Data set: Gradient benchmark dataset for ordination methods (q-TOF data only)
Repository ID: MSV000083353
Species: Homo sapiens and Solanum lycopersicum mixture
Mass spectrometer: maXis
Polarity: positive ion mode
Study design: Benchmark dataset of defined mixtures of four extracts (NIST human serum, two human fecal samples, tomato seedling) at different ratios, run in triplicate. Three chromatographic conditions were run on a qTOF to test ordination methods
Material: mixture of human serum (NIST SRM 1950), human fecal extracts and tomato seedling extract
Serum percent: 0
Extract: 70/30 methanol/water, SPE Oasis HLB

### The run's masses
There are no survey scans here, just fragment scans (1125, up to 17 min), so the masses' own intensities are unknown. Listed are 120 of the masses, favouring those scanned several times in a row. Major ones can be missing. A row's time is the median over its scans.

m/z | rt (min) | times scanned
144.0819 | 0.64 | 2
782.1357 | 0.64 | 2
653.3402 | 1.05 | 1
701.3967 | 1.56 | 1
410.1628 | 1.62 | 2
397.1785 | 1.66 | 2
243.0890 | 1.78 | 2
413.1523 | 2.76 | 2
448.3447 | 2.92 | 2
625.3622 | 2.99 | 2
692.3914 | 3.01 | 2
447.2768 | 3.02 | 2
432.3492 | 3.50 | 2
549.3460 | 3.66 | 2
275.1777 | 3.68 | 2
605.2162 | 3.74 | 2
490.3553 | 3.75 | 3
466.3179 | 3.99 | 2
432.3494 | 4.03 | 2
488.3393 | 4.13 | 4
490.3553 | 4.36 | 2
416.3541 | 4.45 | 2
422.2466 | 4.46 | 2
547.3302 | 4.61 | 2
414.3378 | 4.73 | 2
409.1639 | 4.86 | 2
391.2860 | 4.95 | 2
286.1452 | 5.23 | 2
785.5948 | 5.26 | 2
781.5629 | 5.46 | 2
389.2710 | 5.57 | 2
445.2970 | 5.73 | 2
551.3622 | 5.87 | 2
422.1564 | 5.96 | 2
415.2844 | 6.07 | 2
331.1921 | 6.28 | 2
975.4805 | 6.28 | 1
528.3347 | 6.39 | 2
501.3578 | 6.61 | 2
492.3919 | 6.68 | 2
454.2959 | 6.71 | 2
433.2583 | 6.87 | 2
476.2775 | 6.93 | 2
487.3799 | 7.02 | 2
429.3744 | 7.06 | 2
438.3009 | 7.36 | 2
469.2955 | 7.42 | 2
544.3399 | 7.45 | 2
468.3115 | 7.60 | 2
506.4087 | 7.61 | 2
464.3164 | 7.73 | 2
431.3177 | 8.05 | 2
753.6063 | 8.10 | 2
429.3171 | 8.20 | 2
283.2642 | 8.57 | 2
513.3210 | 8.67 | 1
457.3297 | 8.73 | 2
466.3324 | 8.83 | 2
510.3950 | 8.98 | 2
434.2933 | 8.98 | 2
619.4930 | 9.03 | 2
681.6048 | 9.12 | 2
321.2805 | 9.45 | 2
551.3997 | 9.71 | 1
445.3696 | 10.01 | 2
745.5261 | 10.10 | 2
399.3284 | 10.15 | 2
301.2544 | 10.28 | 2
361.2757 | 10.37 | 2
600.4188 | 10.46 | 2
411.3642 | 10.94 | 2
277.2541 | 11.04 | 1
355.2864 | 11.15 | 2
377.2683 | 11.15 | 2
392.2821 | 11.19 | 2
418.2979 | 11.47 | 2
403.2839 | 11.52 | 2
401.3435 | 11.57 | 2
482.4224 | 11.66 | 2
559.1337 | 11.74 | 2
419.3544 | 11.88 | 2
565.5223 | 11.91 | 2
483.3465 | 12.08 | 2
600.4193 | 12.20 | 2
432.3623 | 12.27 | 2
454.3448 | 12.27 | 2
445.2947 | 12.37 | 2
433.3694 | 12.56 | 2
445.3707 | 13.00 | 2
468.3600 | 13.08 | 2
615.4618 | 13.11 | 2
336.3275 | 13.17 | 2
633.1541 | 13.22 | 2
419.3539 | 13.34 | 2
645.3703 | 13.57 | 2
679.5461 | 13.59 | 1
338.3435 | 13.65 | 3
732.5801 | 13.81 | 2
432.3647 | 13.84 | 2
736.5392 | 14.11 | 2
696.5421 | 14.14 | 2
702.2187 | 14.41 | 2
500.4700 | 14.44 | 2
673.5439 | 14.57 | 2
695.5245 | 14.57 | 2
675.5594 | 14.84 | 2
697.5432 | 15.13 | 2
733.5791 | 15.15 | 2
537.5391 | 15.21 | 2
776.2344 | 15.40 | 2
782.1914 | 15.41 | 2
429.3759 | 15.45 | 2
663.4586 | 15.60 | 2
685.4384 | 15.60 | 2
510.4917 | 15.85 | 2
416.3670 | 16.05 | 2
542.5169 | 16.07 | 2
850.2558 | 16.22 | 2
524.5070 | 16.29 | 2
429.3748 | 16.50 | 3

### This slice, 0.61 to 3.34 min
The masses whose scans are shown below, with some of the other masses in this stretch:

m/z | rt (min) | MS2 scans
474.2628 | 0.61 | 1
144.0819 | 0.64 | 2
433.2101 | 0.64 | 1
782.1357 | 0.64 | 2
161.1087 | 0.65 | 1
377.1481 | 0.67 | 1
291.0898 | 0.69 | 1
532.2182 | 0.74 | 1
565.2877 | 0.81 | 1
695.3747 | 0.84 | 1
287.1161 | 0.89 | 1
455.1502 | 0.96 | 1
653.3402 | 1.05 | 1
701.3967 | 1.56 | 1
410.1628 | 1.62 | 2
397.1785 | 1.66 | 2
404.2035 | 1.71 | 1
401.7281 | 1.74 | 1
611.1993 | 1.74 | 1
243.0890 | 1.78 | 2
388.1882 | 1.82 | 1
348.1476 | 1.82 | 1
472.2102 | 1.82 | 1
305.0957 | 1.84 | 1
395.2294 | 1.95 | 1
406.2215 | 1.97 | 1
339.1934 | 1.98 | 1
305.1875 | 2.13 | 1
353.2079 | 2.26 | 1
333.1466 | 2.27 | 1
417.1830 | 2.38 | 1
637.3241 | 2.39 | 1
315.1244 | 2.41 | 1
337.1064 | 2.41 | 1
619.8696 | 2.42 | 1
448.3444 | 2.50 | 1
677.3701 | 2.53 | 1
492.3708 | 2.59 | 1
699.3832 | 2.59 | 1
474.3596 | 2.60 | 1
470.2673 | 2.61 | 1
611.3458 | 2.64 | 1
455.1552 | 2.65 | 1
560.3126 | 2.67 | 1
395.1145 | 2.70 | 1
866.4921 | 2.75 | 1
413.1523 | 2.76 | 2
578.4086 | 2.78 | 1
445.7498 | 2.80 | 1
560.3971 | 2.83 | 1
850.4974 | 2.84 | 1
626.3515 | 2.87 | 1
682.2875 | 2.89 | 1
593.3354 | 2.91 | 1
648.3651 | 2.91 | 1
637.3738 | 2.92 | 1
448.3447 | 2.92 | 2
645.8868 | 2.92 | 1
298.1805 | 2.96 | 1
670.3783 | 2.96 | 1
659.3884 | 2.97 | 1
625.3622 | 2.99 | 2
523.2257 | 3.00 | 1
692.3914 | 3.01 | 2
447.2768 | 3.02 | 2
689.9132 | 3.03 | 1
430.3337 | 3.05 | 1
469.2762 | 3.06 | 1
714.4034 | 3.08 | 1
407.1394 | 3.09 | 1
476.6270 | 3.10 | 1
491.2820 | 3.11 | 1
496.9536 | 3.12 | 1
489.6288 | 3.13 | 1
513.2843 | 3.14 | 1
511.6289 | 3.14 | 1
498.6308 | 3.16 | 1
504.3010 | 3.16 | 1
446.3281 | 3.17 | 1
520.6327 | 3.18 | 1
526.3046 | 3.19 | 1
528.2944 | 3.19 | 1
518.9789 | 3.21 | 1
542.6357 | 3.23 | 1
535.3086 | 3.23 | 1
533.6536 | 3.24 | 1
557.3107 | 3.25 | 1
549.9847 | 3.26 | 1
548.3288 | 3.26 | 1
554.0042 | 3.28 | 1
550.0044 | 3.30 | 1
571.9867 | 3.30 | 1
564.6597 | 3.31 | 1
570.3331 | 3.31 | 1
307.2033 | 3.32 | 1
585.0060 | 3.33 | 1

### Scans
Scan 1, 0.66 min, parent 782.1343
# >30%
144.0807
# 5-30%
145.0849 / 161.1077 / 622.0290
Fragments with one fitting formula: 161.1077 C10H13N2+, 144.0807 C10H10N+.

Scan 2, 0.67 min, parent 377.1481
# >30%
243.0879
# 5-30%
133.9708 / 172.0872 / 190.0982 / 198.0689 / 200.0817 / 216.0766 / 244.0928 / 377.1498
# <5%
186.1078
Likely Riboflavin, Cc1cc2nc3c(=O)[nH]c(=O)nc-3n(CC(O)C(O)C(O)CO)c2cc1C (C17H20N4O6, [M+H]+). Likely class: Pteridines and derivatives.
Fragment ions: 377.1498 precursor; 216.0766 C11H10N3O2+; 200.0817 C11H10N3O+; 190.0982 C10H12N3O+; 172.0872 C10H10N3+
Ranked candidates for C17H20N4O6 [M+H]+: Riboflavin, Cc1cc2nc3c(=O)[nH]c(=O)nc-3n(CC(O)C(O)C(O)CO)c2cc1C (0.89); other (0.11)

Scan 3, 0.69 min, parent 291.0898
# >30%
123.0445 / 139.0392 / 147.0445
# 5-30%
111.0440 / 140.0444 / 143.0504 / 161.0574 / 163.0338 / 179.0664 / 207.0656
[M+H]+ of C15H14O6; best candidate, uncertain: epicatechin, Oc1cc(O)c2c(c1)OC(c1ccc(O)c(O)c1)C(O)C2. A better scan would help confirm this.
Fragment ions: 207.0656 C11H11O4+ (C4H4O2 lost); 147.0445 C9H7O2+; 139.0392 C7H7O3+; 123.0445 C7H7O2+; 111.0440 C6H7O2+
Ranked candidates for C15H14O6 [M+H]+: epicatechin, Oc1cc(O)c2c(c1)OC(c1ccc(O)c(O)c1)C(O)C2 (0.54); 3`,4,4`,5,7-Pentahydroxyflavan, Oc1cc(O)c2c(c1)OC(c1ccc(O)c(O)c1)CC2O (0.22); other (0.24)

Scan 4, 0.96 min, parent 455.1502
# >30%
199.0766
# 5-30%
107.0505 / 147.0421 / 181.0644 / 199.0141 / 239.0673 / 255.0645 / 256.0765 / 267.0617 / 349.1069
Ion C28H23O6+, likely [M+H]+ of C28H22O6; structure open.
Fragment ions: 349.1069 C21H17O5+; 255.0645 C15H11O4+; 199.0766 C13H11O2+; 181.0644 C13H9O+
Ranked candidates for C28H22O6 [M+H]+: Pallidol, Oc1ccc(C2c3c(O)cc(O)cc3C3C(c4ccc(O)cc4)c4c(O)cc(O)cc4C23)cc1 (0.28); epsilon-viniferin, Oc1ccc(C=Cc2cc(O)cc3c2C(c2cc(O)cc(O)c2)C(c2ccc(O)cc2)O3)cc1 (0.06); Oc1ccc(C=Cc2cc(O)cc3c2C(c2ccc(O)cc2O)C(c2ccc(O)cc2)O3)cc1 (0.05); other (0.61)

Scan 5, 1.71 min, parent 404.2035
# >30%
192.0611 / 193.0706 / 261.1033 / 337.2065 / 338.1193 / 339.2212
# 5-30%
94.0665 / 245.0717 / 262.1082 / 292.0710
No annotation.

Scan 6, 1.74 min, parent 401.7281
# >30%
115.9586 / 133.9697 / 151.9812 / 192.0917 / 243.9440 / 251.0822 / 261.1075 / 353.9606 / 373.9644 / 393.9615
Reads as inorganic or metal-containing ion.

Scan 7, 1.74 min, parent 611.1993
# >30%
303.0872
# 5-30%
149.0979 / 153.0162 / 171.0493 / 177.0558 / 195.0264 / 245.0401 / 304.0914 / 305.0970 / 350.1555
Likely Hesperidin, COc1ccc(C2CC(=O)c3c(O)cc(OC4OC(COC5OC(C)C(O)C(O)C5O)C(O)C(O)C4O)cc3O2)cc1O or a close isomer (C28H34O15, [M+H]+). A better scan would help confirm this.
Fragment ions: 303.0872 C16H15O6+; 177.0558 C10H9O3+; 171.0493 C4H11O7+
Ranked candidates for C28H34O15 [M+H]+: Hesperidin, COc1ccc(C2CC(=O)c3c(O)cc(OC4OC(COC5OC(C)C(O)C(O)C5O)C(O)C(O)C4O)cc3O2)cc1O (0.08); Neohesperidin, COc1ccc(C2CC(=O)c3c(O)cc(OC4OC(CO)C(O)C(O)C4OC4OC(C)C(O)C(O)C4O)cc3O2)cc1O (0.07); COc1cc(O)cc(C2CC(=O)c3c(O)cc(OC4OC(CO)C(O)C(O)C4OC4OC(C)C(O)C(O)C4O)cc3O2)c1 (0.06); COc1ccc(C2CC(=O)c3c(O)cc(OC4OC(C)C(O)C(O)C4OC4OC(CO)C(O)C(O)C4O)cc3O2)cc1O (0.05); COc1ccc(C=CC(=O)c2c(O)cc(OC3OC(CO)C(O)C(O)C3OC3OC(C)C(O)C(O)C3O)cc2O)cc1O (0.03); other (0.71)

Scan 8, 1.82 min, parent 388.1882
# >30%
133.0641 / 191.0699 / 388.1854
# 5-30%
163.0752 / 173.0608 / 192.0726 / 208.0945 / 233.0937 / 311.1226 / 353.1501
Ion C20H26N3O5+, likely [M+H]+ of C20H25N3O5; structure open.
Fragment ions: 388.1854 precursor; 353.1501 C20H21N2O4+ (H2O + NH3 lost); 191.0699 C11H11O3+; 173.0608 C11H9O2+; 163.0752 C10H11O2+; 133.0641 C9H9O+

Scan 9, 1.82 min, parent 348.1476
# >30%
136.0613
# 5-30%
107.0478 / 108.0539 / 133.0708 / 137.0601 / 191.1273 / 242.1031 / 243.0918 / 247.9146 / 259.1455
Ion formula probably C19H18N5O2+. A better scan would help confirm this.
Fragment ions: 243.0918 C17H11N2+; 242.1031 C12H12N5O+; 137.0601 C8H9O2+; 136.0613 C5H6N5+; 107.0478 C5H5N3+•

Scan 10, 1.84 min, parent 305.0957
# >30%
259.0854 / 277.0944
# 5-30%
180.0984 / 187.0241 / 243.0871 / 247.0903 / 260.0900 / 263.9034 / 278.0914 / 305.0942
Ion C18H13N2O3+, likely [M+H]+ of C18H12N2O3; structure open. A better scan would help confirm this.
Fragment ions: 305.0942 precursor; 259.0854 C17H11N2O+ (CH2O2 lost)
Ranked candidates for C18H12N2O3 [M+H]+: O=C(O)c1cc2c([nH]c3ccccc32)c(-c2ccc(O)cc2)n1 (0.34); O=C(O)c1cc2c([nH]c3ccccc32)c(-c2cccc(O)c2)n1 (0.09); 6-phenoxy-9H-pyrido[3,4-b]indole-3-carboxylic acid, O=C(O)c1cc2c(cn1)[nH]c1ccc(Oc3ccccc3)cc12 (0.03); other (0.54)

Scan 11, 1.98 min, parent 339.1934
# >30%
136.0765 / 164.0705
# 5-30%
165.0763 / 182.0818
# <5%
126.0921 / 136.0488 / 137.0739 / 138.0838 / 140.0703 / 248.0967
Fragments with one fitting formula: 136.0765 C8H10NO+. Possible markers: 136.0765 (tyrosine immonium). Ranked ion formulas (unconfirmed): C17H27N2O5+, score 0.49.

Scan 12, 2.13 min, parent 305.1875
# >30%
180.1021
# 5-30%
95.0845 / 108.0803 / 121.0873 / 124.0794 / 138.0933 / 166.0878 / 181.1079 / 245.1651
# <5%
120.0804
Ion C17H25N2O3+, likely [M+H]+ of C17H24N2O3; structure open. A better scan would help confirm this.
Fragment ions: 245.1651 C15H21N2O+ (C2H4O2 lost); 180.1021 C10H14NO2+; 120.0804 C8H10N+; 108.0803 C7H10N+

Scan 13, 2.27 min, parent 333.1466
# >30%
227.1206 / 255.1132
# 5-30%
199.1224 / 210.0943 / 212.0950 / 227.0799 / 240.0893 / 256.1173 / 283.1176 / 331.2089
Ion formula probably C17H21N2O5+.
Fragment ions: 255.1132 C15H15N2O2+ (C2H6O3 lost); 240.0893 C14H12N2O2+•; 227.0799 C10H13NO5+•; 212.0950 C13H12N2O+•; 199.1224 C13H15N2+
Ranked candidates for C17H20N2O5 [M+H]+: COC(=O)C1C(c2ccc(OC)cc2)c2c([nH][nH]c2=O)CC1(C)O (0.23); COC(=O)C1C(c2cccc(OC)c2)c2c([nH][nH]c2=O)CC1(C)O (0.13); other (0.64)

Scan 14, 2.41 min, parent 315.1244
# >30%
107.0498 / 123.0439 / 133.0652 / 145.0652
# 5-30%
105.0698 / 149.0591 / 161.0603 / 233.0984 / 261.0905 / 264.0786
Ion C18H19O5+, likely [M+H]+ of C18H18O5; structure open. Likely class: Furanoid lignans.
Fragment ions: 261.0905 C18H13O2+ (3 H2O lost); 161.0603 C10H9O2+; 149.0591 C9H9O2+; 145.0652 C10H9O+; 133.0652 C9H9O+; 123.0439 C7H7O2+; 107.0498 C7H7O+; 105.0698 C8H9+
Ranked candidates for C18H18O5 [M+H]+: 5-Hydroxyenterolactone, O=C1OCC(Cc2cccc(O)c2)C1Cc1cc(O)cc(O)c1 (0.26); 4'-Hydroxyenterolactone, O=C1OCC(Cc2ccc(O)c(O)c2)C1Cc1cccc(O)c1 (0.10); 4-Hydroxyenterolactone, O=C1OCC(Cc2cccc(O)c2)C1Cc1ccc(O)c(O)c1 (0.08); 6'-Hydroxyenterolactone, O=C1OCC(Cc2cc(O)ccc2O)C1Cc1cccc(O)c1 (0.04); 6-Hydroxyenterolactone, O=C1OCC(Cc2cccc(O)c2)C1Cc1cc(O)ccc1O (0.04); other (0.48)

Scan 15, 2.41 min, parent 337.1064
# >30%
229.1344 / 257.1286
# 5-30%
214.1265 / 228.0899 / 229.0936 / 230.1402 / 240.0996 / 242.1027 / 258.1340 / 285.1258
Comes out with scan 14, and the two masses fit one molecule, C18H18O5, as [M+H]+ there and [M+Na]+ here. The ion is then C18H18NaO5+.

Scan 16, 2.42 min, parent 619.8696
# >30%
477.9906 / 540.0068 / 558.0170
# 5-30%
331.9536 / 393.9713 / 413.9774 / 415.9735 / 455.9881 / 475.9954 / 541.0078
Reads as inorganic or metal-containing ion.

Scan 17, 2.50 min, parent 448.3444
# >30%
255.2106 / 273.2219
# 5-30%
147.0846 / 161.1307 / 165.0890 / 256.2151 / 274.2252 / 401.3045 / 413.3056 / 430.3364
Ion formula C27H46NO4+; adduct and structure open. A better scan would help confirm this.
Fragment ions: 413.3056 C27H41O3+ (H2O + NH3 lost); 401.3045 C26H41O3+ (CH5NO lost); 273.2219 C19H29O+; 255.2106 C19H27+

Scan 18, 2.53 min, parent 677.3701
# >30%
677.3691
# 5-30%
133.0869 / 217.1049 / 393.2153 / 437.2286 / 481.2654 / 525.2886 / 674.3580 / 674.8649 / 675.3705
Fragments with one fitting formula: 133.0869 C6H13O3+. Possible markers: 133.0869 (polyethylene glycol unit).

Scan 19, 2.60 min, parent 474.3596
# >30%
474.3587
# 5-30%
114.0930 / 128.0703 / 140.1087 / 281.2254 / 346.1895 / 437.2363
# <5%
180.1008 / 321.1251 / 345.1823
Ion formula probably C29H48NO4+.

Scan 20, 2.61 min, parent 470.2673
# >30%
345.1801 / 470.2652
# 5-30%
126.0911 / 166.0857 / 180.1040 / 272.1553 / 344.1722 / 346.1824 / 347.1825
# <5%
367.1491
Ion formula probably C26H36N3O5+. May be an in-source fragment.
Fragment ions: 470.2652 precursor; 345.1801 C19H25N2O4+; 166.0857 C9H12NO2+; 126.0911 C7H12NO+

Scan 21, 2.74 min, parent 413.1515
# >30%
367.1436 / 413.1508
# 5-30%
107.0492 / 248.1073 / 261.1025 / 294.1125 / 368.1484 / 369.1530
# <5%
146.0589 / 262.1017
Ion C25H21N2O4+, likely [M+H]+ of C25H20N2O4; structure open.
Fragment ions: 413.1508 precursor; 367.1436 C24H19N2O2+ (CH2O2 lost); 294.1125 C18H16NO3+; 261.1025 C17H13N2O+; 248.1073 C17H14NO+; 107.0492 C7H7O+

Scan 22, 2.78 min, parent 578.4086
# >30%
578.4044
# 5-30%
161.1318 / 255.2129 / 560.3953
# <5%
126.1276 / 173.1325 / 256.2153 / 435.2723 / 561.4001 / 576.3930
Ion formula probably C33H56NO7+.

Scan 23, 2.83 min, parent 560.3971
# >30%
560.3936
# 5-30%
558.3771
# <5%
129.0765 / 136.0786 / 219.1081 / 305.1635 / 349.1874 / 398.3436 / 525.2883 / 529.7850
Ion formula probably C33H54NO6+. This ion alone may not settle the call.

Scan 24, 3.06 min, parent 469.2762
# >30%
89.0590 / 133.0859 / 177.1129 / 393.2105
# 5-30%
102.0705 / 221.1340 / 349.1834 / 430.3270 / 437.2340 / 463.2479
Fragments with one fitting formula: 89.0590 C4H9O2+. Possible markers: 89.0590 (polyethylene glycol unit).

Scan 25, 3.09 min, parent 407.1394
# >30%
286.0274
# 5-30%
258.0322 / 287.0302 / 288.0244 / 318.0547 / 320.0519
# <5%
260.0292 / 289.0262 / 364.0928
Best structure, with high confidence: Amlodipine metabolite M9, CCOC(=O)c1c(COCCN)nc(C)c(C(=O)OC)c1-c1ccccc1Cl (C20H23ClN2O5, [M+H]+). Some main peaks are unassigned, so the spectrum may be mixed.

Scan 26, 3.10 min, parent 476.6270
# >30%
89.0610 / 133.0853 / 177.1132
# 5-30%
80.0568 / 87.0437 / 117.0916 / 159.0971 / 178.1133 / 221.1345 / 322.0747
Fragments with one fitting formula: 117.0916 C6H13O2+, 87.0437 C4H7O2+.

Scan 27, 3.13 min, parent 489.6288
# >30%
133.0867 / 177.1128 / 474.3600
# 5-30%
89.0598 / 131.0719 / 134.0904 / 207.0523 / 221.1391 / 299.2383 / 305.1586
Fragments with one fitting formula: 133.0867 C6H13O3+, 89.0598 C4H9O2+. Possible markers: 133.0867 (polyethylene glycol unit), 89.0598 (polyethylene glycol unit).

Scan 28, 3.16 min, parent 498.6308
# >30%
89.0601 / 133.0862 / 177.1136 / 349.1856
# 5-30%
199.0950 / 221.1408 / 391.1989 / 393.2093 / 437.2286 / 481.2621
Fragments with one fitting formula: 89.0601 C4H9O2+. Possible markers: 89.0601 (polyethylene glycol unit).

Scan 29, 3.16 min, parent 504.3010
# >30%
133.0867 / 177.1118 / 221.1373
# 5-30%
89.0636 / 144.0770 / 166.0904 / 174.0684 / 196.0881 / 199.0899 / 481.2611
Ion formula probably C21H46NO12+. A better scan would help confirm this.

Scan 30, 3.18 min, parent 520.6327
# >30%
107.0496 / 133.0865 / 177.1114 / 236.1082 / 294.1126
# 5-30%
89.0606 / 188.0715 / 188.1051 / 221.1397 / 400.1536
Fragments with one fitting formula: 133.0865 C6H13O3+, 107.0496 C7H7O+, 89.0606 C4H9O2+. Possible markers: 133.0865 (polyethylene glycol unit), 89.0606 (polyethylene glycol unit).

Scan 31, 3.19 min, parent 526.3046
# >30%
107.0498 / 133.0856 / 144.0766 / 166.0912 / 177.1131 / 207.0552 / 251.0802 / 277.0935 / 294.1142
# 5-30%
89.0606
Fragments with one fitting formula: 144.0766 C5H10N3O2+, 107.0498 C7H7O+, 89.0606 C4H9O2+. Possible markers: 89.0606 (polyethylene glycol unit).

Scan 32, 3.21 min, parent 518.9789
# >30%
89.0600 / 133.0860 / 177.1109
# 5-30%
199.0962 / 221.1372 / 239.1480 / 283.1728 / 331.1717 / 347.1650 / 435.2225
Fragments with one fitting formula: 89.0600 C4H9O2+. Possible markers: 89.0600 (polyethylene glycol unit).

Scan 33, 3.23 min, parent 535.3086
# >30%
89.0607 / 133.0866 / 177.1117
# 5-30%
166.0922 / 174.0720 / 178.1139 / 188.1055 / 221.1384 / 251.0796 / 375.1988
Fragments with one fitting formula: 133.0866 C6H13O3+, 89.0607 C4H9O2+. Possible markers: 133.0866 (polyethylene glycol unit), 89.0607 (polyethylene glycol unit).

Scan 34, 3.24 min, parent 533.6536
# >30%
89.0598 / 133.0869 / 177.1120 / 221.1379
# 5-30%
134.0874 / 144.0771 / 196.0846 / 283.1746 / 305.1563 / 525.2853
Fragments with one fitting formula: 133.0869 C6H13O3+, 89.0598 C4H9O2+. Possible markers: 133.0869 (polyethylene glycol unit), 89.0598 (polyethylene glycol unit).

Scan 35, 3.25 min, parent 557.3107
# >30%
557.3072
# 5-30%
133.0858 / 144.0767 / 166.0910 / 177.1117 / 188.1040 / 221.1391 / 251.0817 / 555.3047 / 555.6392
Ion formula probably C30H46NaO8+.

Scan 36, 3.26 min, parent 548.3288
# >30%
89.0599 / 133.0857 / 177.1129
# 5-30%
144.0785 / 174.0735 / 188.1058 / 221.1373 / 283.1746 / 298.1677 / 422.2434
Fragments with one fitting formula: 89.0599 C4H9O2+. Possible markers: 89.0599 (polyethylene glycol unit).

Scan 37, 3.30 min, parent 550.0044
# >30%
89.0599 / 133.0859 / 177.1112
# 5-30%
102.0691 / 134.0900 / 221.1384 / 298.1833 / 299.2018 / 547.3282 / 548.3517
Fragments with one fitting formula: 89.0599 C4H9O2+. Possible markers: 89.0599 (polyethylene glycol unit).

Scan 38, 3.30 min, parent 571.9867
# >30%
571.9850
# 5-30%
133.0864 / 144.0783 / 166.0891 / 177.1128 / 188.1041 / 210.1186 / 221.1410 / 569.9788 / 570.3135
Fragments with one fitting formula: 133.0864 C6H13O3+. Possible markers: 133.0864 (polyethylene glycol unit).

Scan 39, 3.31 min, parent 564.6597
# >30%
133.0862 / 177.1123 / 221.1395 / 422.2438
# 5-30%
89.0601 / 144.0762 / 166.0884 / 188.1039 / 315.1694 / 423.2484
Fragments with one fitting formula: 144.0762 C5H10N3O2+, 133.0862 C6H13O3+, 89.0601 C4H9O2+. Possible markers: 133.0862 (polyethylene glycol unit), 89.0601 (polyethylene glycol unit).

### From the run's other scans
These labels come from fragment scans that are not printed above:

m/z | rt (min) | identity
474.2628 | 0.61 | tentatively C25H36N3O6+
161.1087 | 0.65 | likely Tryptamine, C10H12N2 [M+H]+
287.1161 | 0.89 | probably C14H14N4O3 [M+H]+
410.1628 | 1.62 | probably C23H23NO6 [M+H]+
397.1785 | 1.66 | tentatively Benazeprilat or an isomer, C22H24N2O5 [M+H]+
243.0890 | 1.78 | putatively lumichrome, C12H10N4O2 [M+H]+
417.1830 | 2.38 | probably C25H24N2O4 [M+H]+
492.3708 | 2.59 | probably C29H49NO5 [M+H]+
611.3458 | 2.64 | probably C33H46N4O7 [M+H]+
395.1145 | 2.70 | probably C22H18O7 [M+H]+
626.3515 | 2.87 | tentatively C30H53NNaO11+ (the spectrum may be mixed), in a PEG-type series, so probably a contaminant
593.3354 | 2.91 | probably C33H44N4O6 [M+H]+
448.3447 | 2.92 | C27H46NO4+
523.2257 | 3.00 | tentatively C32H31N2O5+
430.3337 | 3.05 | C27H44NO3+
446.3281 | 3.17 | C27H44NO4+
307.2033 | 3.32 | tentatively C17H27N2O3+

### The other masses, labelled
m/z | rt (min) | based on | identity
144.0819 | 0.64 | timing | probably [M+H-NH3]+ of the molecule that gives 161.1087 (likely Tryptamine)
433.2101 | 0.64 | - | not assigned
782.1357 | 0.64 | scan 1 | not assigned
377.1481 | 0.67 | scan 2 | likely Riboflavin, C17H20N4O6 [M+H]+
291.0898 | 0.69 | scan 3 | tentatively epicatechin, C15H14O6 [M+H]+
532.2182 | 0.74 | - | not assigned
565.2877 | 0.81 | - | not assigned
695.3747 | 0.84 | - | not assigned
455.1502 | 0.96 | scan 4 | probably C28H22O6 [M+H]+
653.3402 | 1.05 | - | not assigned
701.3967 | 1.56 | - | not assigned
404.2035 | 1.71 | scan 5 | not assigned
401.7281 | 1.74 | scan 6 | probably an inorganic or metal-containing ion
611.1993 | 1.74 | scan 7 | likely Hesperidin or an isomer, C28H34O15 [M+H]+
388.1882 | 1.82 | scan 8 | probably C20H25N3O5 [M+H]+
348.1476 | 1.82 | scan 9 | tentatively C19H18N5O2+
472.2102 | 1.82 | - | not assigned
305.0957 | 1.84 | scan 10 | probably C18H12N2O3 [M+H]+
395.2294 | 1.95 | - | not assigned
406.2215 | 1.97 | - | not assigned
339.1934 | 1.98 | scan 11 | not assigned
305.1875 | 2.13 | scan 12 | probably C17H24N2O3 [M+H]+
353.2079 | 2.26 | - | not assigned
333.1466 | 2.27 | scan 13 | tentatively C17H21N2O5+
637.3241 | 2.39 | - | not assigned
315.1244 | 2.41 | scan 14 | probably C18H18O5 [M+H]+
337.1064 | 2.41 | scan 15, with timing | probably [M+Na]+ of the molecule that gives 315.1244 (C18H18O5)
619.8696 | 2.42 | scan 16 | probably an inorganic or metal-containing ion
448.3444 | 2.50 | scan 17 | probably C27H46NO4+
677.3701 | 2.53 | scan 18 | not assigned
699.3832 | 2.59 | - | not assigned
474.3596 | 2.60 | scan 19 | tentatively C29H48NO4+
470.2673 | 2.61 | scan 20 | tentatively C26H36N3O5+
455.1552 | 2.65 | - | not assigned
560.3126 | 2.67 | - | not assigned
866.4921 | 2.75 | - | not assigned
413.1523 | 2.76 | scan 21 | probably C25H20N2O4 [M+H]+
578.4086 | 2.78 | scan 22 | tentatively C33H56NO7+
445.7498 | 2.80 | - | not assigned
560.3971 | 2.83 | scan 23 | tentatively C33H54NO6+
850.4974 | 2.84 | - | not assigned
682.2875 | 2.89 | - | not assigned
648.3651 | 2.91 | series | probably a PEG-type polymer or detergent, one of a series with steps of C2H4O
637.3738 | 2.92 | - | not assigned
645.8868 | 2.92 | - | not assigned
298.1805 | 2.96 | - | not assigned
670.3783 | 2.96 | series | probably a PEG-type polymer or detergent, one of a series with steps of C2H4O
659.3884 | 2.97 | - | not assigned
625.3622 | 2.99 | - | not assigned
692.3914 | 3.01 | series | probably a PEG-type polymer or detergent, one of a series with steps of C2H4O
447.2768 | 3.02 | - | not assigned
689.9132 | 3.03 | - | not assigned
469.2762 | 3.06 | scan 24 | not assigned
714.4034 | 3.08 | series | probably a PEG-type polymer or detergent, one of a series with steps of C2H4O
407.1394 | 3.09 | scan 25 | likely Amlodipine metabolite M9, C20H23ClN2O5 [M+H]+ (the spectrum may be mixed)
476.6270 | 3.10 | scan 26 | not assigned
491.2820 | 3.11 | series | probably a PEG-type polymer or detergent, one of a series with steps of C2H4O
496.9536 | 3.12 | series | probably a PEG-type polymer or detergent, one of a series with steps of C2H4O
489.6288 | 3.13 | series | probably a PEG-type polymer or detergent, one of a series with steps of C2H4O
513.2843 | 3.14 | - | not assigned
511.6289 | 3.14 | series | probably a PEG-type polymer or detergent, one of a series with steps of C2H4O
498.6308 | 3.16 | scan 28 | not assigned
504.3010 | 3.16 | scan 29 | tentatively C21H46NO12+, in a PEG-type series, so probably a contaminant
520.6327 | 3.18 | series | probably a PEG-type polymer or detergent, one of a series with steps of C2H4O
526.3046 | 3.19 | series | probably a PEG-type polymer or detergent, one of a series with steps of C2H4O
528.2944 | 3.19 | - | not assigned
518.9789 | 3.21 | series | probably a PEG-type polymer or detergent, one of a series with steps of C2H4O
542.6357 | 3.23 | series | probably a PEG-type polymer or detergent, one of a series with steps of C2H4O
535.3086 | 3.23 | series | probably a PEG-type polymer or detergent, one of a series with steps of C2H4O
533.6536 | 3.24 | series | probably a PEG-type polymer or detergent, one of a series with steps of C2H4O
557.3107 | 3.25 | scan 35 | tentatively C30H46NaO8+, in a PEG-type series, so probably a contaminant
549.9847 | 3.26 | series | probably a PEG-type polymer or detergent, one of a series with steps of C2H4O
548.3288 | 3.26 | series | probably a PEG-type polymer or detergent, one of a series with steps of C2H4O
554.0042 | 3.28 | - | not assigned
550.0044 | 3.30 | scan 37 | not assigned
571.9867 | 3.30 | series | probably a PEG-type polymer or detergent, one of a series with steps of C2H4O
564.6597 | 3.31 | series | probably a PEG-type polymer or detergent, one of a series with steps of C2H4O
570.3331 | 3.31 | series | probably a PEG-type polymer or detergent, one of a series with steps of C2H4O
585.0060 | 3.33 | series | probably a PEG-type polymer or detergent, one of a series with steps of C2H4O

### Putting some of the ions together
- At 0.65 min, 2 masses probably come from one molecule, likely Tryptamine (C10H12N2): 161.1087 [M+H]+ and 144.0819 [M+H-NH3]+.
- At 2.41 min, 2 masses probably come from one molecule, C18H18O5: 315.1244 [M+H]+ and 337.1064 [M+Na]+.